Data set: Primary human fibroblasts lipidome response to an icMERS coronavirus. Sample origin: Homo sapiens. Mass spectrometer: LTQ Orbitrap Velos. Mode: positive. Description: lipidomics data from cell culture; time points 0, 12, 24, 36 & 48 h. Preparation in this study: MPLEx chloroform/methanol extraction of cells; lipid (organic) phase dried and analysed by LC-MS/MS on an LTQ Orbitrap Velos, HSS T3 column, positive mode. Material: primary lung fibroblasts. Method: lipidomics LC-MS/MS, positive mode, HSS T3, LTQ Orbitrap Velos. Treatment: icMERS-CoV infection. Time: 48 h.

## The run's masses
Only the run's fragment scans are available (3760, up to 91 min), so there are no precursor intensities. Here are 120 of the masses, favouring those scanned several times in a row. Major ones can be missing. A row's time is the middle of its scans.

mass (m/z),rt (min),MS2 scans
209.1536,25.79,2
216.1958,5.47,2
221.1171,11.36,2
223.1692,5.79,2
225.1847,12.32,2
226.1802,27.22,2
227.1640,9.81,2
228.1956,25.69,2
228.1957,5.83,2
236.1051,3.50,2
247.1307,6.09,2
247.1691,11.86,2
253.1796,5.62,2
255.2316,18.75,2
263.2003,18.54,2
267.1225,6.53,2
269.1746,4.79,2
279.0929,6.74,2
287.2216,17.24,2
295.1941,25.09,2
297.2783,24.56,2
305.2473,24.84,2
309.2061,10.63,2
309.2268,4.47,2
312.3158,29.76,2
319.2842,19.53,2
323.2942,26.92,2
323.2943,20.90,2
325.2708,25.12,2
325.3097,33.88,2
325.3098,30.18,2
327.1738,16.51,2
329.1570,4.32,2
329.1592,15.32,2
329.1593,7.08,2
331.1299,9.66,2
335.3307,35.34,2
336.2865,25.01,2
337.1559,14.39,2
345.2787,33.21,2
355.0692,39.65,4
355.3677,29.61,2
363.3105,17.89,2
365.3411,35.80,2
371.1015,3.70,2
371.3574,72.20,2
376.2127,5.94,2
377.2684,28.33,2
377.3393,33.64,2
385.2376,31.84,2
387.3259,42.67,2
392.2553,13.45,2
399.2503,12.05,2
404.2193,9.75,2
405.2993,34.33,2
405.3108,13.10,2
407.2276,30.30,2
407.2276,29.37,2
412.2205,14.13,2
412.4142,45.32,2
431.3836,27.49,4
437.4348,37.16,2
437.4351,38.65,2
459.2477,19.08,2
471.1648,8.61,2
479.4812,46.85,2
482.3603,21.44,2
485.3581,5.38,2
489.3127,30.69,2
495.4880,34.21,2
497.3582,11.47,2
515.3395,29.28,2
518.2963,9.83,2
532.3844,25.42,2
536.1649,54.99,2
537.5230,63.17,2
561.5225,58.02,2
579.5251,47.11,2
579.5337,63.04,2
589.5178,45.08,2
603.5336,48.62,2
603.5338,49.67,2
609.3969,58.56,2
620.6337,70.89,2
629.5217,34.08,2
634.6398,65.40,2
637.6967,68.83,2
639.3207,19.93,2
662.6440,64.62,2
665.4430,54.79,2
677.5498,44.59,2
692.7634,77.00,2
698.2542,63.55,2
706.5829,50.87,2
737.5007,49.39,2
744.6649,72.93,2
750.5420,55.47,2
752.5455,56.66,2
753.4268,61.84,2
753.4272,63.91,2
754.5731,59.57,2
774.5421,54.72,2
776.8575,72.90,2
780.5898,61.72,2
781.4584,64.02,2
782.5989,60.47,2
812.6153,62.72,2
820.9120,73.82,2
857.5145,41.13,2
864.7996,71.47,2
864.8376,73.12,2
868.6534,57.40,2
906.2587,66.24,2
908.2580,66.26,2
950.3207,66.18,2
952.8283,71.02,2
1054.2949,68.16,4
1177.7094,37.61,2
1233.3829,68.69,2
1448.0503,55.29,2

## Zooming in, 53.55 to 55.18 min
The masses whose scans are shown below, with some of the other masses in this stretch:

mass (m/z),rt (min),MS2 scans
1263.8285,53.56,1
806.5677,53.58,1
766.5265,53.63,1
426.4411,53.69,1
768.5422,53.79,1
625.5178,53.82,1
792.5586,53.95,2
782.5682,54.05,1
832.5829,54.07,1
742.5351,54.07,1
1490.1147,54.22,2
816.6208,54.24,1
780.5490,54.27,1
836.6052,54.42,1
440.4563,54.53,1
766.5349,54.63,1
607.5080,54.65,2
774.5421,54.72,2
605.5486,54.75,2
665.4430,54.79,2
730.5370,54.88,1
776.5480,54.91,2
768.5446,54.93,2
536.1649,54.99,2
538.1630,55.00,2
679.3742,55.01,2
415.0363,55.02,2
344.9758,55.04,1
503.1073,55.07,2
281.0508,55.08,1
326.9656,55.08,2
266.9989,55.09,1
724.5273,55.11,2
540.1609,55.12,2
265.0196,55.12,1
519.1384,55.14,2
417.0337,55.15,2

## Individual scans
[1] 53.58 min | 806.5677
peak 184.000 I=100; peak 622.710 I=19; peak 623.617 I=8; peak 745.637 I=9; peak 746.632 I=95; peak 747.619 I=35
Ion formula probably C46H81NO8P+. This scan alone may not settle the call. Some main peaks are unassigned, so the spectrum may be mixed.

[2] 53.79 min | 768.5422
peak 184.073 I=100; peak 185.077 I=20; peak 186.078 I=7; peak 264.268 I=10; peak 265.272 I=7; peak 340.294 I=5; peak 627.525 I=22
Ion formula probably C43H77NO8P+. The selected precursor is its M+2 isotope peak. Estimated probability 0.75.

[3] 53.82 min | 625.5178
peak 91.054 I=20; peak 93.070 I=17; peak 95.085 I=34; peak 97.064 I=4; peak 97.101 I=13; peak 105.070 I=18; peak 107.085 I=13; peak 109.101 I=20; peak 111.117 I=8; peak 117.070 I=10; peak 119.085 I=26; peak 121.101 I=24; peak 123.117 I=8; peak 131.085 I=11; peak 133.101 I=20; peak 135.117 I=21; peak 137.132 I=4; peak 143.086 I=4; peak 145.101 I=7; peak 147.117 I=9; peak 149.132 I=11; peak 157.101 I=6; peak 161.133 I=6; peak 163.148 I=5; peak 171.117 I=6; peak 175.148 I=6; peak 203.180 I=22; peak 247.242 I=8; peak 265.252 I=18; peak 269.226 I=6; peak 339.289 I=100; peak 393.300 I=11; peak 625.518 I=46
Likely formula C41H70O5 ([M+H-H2O]+, ion C41H69O4+). Estimated probability 0.98. Class: Glycerolipids.
Annotated peaks: 91.054 C7H7+ | 93.070 C7H9+ | 95.085 C7H11+ | 97.064 C6H9O+ | 97.101 C7H13+ | 105.070 C8H9+ | 107.085 C8H11+ | 109.101 C8H13+ | 111.117 C8H15+ | 117.070 C9H9+ | 119.085 C9H11+ | 121.101 C9H13+ | 123.117 C9H15+ | 131.085 C10H11+ | 133.101 C10H13+ | 135.117 C10H15+ | 137.132 C10H17+ | 143.086 C11H11+ | 145.101 C11H13+ | 147.117 C11H15+ | 149.132 C11H17+ | 157.101 C12H13+ | 161.133 C12H17+ | 163.148 C12H19+ | 171.117 C13H15+ | 175.148 C13H19+ | 203.180 C15H23+ | 247.242 C18H31+ | 265.252 C18H33O+ | 269.226 C20H29+ | 339.289 C21H39O3+ | 393.300 C24H41O4+ | 625.518 C41H69O4+ precursor

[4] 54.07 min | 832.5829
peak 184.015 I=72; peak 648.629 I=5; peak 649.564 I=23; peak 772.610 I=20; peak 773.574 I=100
A weak lead: PC 40:7, C48H82NO8P, [M+H]+. This scan alone may not settle the call. Estimated probability 0.69.
Annotated peaks: 184.015 C7H7NO3P+ | 773.574 C46H80NO6P+•

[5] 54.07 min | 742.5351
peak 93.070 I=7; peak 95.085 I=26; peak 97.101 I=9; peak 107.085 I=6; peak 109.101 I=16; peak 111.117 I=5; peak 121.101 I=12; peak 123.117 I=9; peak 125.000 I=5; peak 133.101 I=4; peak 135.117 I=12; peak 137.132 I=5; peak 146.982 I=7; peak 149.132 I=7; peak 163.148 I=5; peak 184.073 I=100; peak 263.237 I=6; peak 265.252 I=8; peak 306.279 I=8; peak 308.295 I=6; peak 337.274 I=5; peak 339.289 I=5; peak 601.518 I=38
Ion formula C41H77NO8P+; adduct and structure open. Estimated probability 1.00. Class: Glycerophospholipids.
Annotated peaks: 93.070 C7H9+ | 95.085 C7H11+ | 97.101 C7H13+ | 107.085 C8H11+ | 109.101 C8H13+ | 111.117 C8H15+ | 121.101 C9H13+ | 123.117 C9H15+ | 125.000 C2H6O4P+ | 133.101 C10H13+ | 135.117 C10H15+ | 137.132 C10H17+ | 149.132 C11H17+ | 163.148 C12H19+ | 184.073 C5H15NO4P+ | 263.237 C18H31O+ | 265.252 C18H33O+ | 306.279 C20H36NO+ | 308.295 C20H38NO+ | 337.274 C21H37O3+ | 339.289 C21H39O3+ | 601.518 C39H69O4+

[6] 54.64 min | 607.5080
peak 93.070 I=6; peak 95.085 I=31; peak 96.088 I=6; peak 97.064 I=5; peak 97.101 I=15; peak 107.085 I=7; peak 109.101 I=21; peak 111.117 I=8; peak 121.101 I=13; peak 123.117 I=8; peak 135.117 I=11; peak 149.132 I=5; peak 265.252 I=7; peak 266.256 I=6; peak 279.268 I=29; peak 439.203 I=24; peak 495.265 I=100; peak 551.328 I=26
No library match. No formula scored well. Small ions: 149.132 C11H17+, 135.117 C10H15+, 123.117 C9H15+, 121.101 C9H13+, 111.117 C8H15+, 109.101 C8H13+, 107.085 C8H11+, 97.101 C7H13+, 95.085 C7H11+, 93.070 C7H9+.

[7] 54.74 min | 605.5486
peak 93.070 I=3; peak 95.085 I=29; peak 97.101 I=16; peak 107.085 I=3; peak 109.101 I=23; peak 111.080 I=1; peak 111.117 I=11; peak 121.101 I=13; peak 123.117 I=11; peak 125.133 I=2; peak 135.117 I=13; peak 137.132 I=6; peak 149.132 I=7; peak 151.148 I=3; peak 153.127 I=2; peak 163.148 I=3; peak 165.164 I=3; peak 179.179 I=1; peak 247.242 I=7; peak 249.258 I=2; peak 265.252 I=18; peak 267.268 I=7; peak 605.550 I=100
Likely formula C39H74O5 ([M+H-H2O]+, ion C39H73O4+). Estimated probability 0.95. Class: Glycerolipids.
Annotated peaks: 93.070 C7H9+ | 95.085 C7H11+ | 97.101 C7H13+ | 107.085 C8H11+ | 109.101 C8H13+ | 111.080 C7H11O+ | 111.117 C8H15+ | 121.101 C9H13+ | 123.117 C9H15+ | 125.133 C9H17+ | 135.117 C10H15+ | 137.132 C10H17+ | 149.132 C11H17+ | 151.148 C11H19+ | 153.127 C10H17O+ | 163.148 C12H19+ | 165.164 C12H21+ | 179.179 C13H23+ | 247.242 C18H31+ | 249.258 C18H33+ | 265.252 C18H33O+ | 267.268 C18H35O+ | 605.550 C39H73O4+ precursor

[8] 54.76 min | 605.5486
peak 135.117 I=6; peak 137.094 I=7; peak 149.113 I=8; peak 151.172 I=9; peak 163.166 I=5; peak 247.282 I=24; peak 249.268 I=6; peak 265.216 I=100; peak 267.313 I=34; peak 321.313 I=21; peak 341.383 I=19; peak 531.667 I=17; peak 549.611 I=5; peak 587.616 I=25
Ion formula probably C39H73O4+.

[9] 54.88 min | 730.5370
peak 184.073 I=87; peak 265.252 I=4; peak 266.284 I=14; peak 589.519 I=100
Ion formula C40H77NO8P+; adduct and structure open. Estimated probability 0.99. Class: Glycerophospholipids.
Annotated peaks: 184.073 C5H15NO4P+ | 265.252 C18H33O+ | 266.284 C18H36N+ | 589.519 C38H69O4+

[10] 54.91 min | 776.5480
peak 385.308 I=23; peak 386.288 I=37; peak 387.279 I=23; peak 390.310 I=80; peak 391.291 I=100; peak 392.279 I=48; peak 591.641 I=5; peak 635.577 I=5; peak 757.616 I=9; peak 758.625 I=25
Ion formula probably C45H77NO7P+. The selected precursor is its M+2 isotope peak.

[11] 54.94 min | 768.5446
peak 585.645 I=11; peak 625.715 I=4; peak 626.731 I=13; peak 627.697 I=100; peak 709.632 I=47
Ion formula probably C43H77NO8P+. The selected precursor is its M+2 isotope peak.

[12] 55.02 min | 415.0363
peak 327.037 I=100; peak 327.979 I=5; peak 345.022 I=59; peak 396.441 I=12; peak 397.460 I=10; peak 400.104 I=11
Reads as inorganic or metal-containing ion. This scan alone may not settle the call. Estimated probability 0.78.

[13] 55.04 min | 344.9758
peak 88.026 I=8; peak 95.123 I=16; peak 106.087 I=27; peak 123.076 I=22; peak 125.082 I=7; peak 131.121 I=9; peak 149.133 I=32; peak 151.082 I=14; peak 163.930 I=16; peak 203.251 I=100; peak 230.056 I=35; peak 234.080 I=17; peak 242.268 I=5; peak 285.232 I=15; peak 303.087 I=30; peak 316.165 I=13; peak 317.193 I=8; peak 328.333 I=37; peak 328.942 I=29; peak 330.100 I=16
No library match. No formula scored well. Small ions: 125.082 C5H9N4+, 106.087 C4H12NO2+.

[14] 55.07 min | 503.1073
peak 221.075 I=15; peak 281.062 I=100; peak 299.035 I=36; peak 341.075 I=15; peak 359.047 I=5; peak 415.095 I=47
Reads as siloxane background ion. This scan alone may not settle the call. Estimated probability 0.93.

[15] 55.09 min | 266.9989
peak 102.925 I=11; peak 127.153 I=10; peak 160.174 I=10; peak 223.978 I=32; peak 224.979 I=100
Reads as inorganic or metal-containing ion. Estimated probability 0.65.

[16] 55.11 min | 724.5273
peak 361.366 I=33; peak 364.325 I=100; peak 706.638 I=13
Ion formula C41H75NO7P+; adduct and structure open. Estimated probability 0.98. Class: Glycerophospholipids. This scan alone may not settle the call.

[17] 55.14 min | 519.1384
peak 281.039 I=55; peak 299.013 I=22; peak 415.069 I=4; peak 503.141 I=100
Reads as siloxane background ion. This scan alone may not settle the call. Estimated probability 0.93.

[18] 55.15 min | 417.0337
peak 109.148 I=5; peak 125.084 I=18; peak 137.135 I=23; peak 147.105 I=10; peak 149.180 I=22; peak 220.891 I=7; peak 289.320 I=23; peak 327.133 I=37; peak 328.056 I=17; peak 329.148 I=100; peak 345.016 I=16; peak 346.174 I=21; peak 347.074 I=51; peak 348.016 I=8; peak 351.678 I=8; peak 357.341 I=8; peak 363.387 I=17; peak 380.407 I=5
Reads as inorganic or metal-containing ion. This scan alone may not settle the call. Estimated probability 0.78.

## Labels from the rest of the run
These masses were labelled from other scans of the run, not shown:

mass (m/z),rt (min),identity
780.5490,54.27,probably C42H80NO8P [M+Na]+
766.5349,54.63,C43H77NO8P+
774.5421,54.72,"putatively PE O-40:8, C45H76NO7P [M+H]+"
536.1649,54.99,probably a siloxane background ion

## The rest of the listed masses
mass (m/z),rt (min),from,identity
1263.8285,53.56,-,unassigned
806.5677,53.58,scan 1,tentatively C46H81NO8P+ (the spectrum may be mixed)
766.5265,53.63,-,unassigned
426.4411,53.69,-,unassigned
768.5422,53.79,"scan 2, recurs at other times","perhaps an isotope peak of C43H77NO8P+ (perhaps background, or a peak's tail)"
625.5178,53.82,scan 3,probably C41H70O5 [M+H-H2O]+
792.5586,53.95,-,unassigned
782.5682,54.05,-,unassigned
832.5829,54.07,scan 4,"tentatively PC 40:7, C48H82NO8P [M+H]+"
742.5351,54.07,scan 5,C41H77NO8P+
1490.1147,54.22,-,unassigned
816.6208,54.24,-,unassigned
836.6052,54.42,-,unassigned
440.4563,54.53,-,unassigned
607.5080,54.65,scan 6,unassigned
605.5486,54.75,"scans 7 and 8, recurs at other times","probably C39H74O5 [M+H-H2O]+ (perhaps background, or a peak's tail)"
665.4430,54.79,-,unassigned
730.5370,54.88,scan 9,C40H77NO8P+
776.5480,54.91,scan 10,perhaps an isotope peak of C45H77NO7P+
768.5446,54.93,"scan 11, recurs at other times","perhaps an isotope peak of C43H77NO8P+ (perhaps background, or a peak's tail)"
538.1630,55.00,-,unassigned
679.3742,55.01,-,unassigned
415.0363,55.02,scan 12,probably an inorganic or metal-containing ion
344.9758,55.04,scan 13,unassigned
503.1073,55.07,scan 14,probably a siloxane background ion
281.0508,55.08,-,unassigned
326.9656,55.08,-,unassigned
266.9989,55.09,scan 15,probably an inorganic or metal-containing ion
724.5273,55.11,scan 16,probably C41H75NO7P+
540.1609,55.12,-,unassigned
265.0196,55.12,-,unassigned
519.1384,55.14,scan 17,probably a siloxane background ion
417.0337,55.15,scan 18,probably an inorganic or metal-containing ion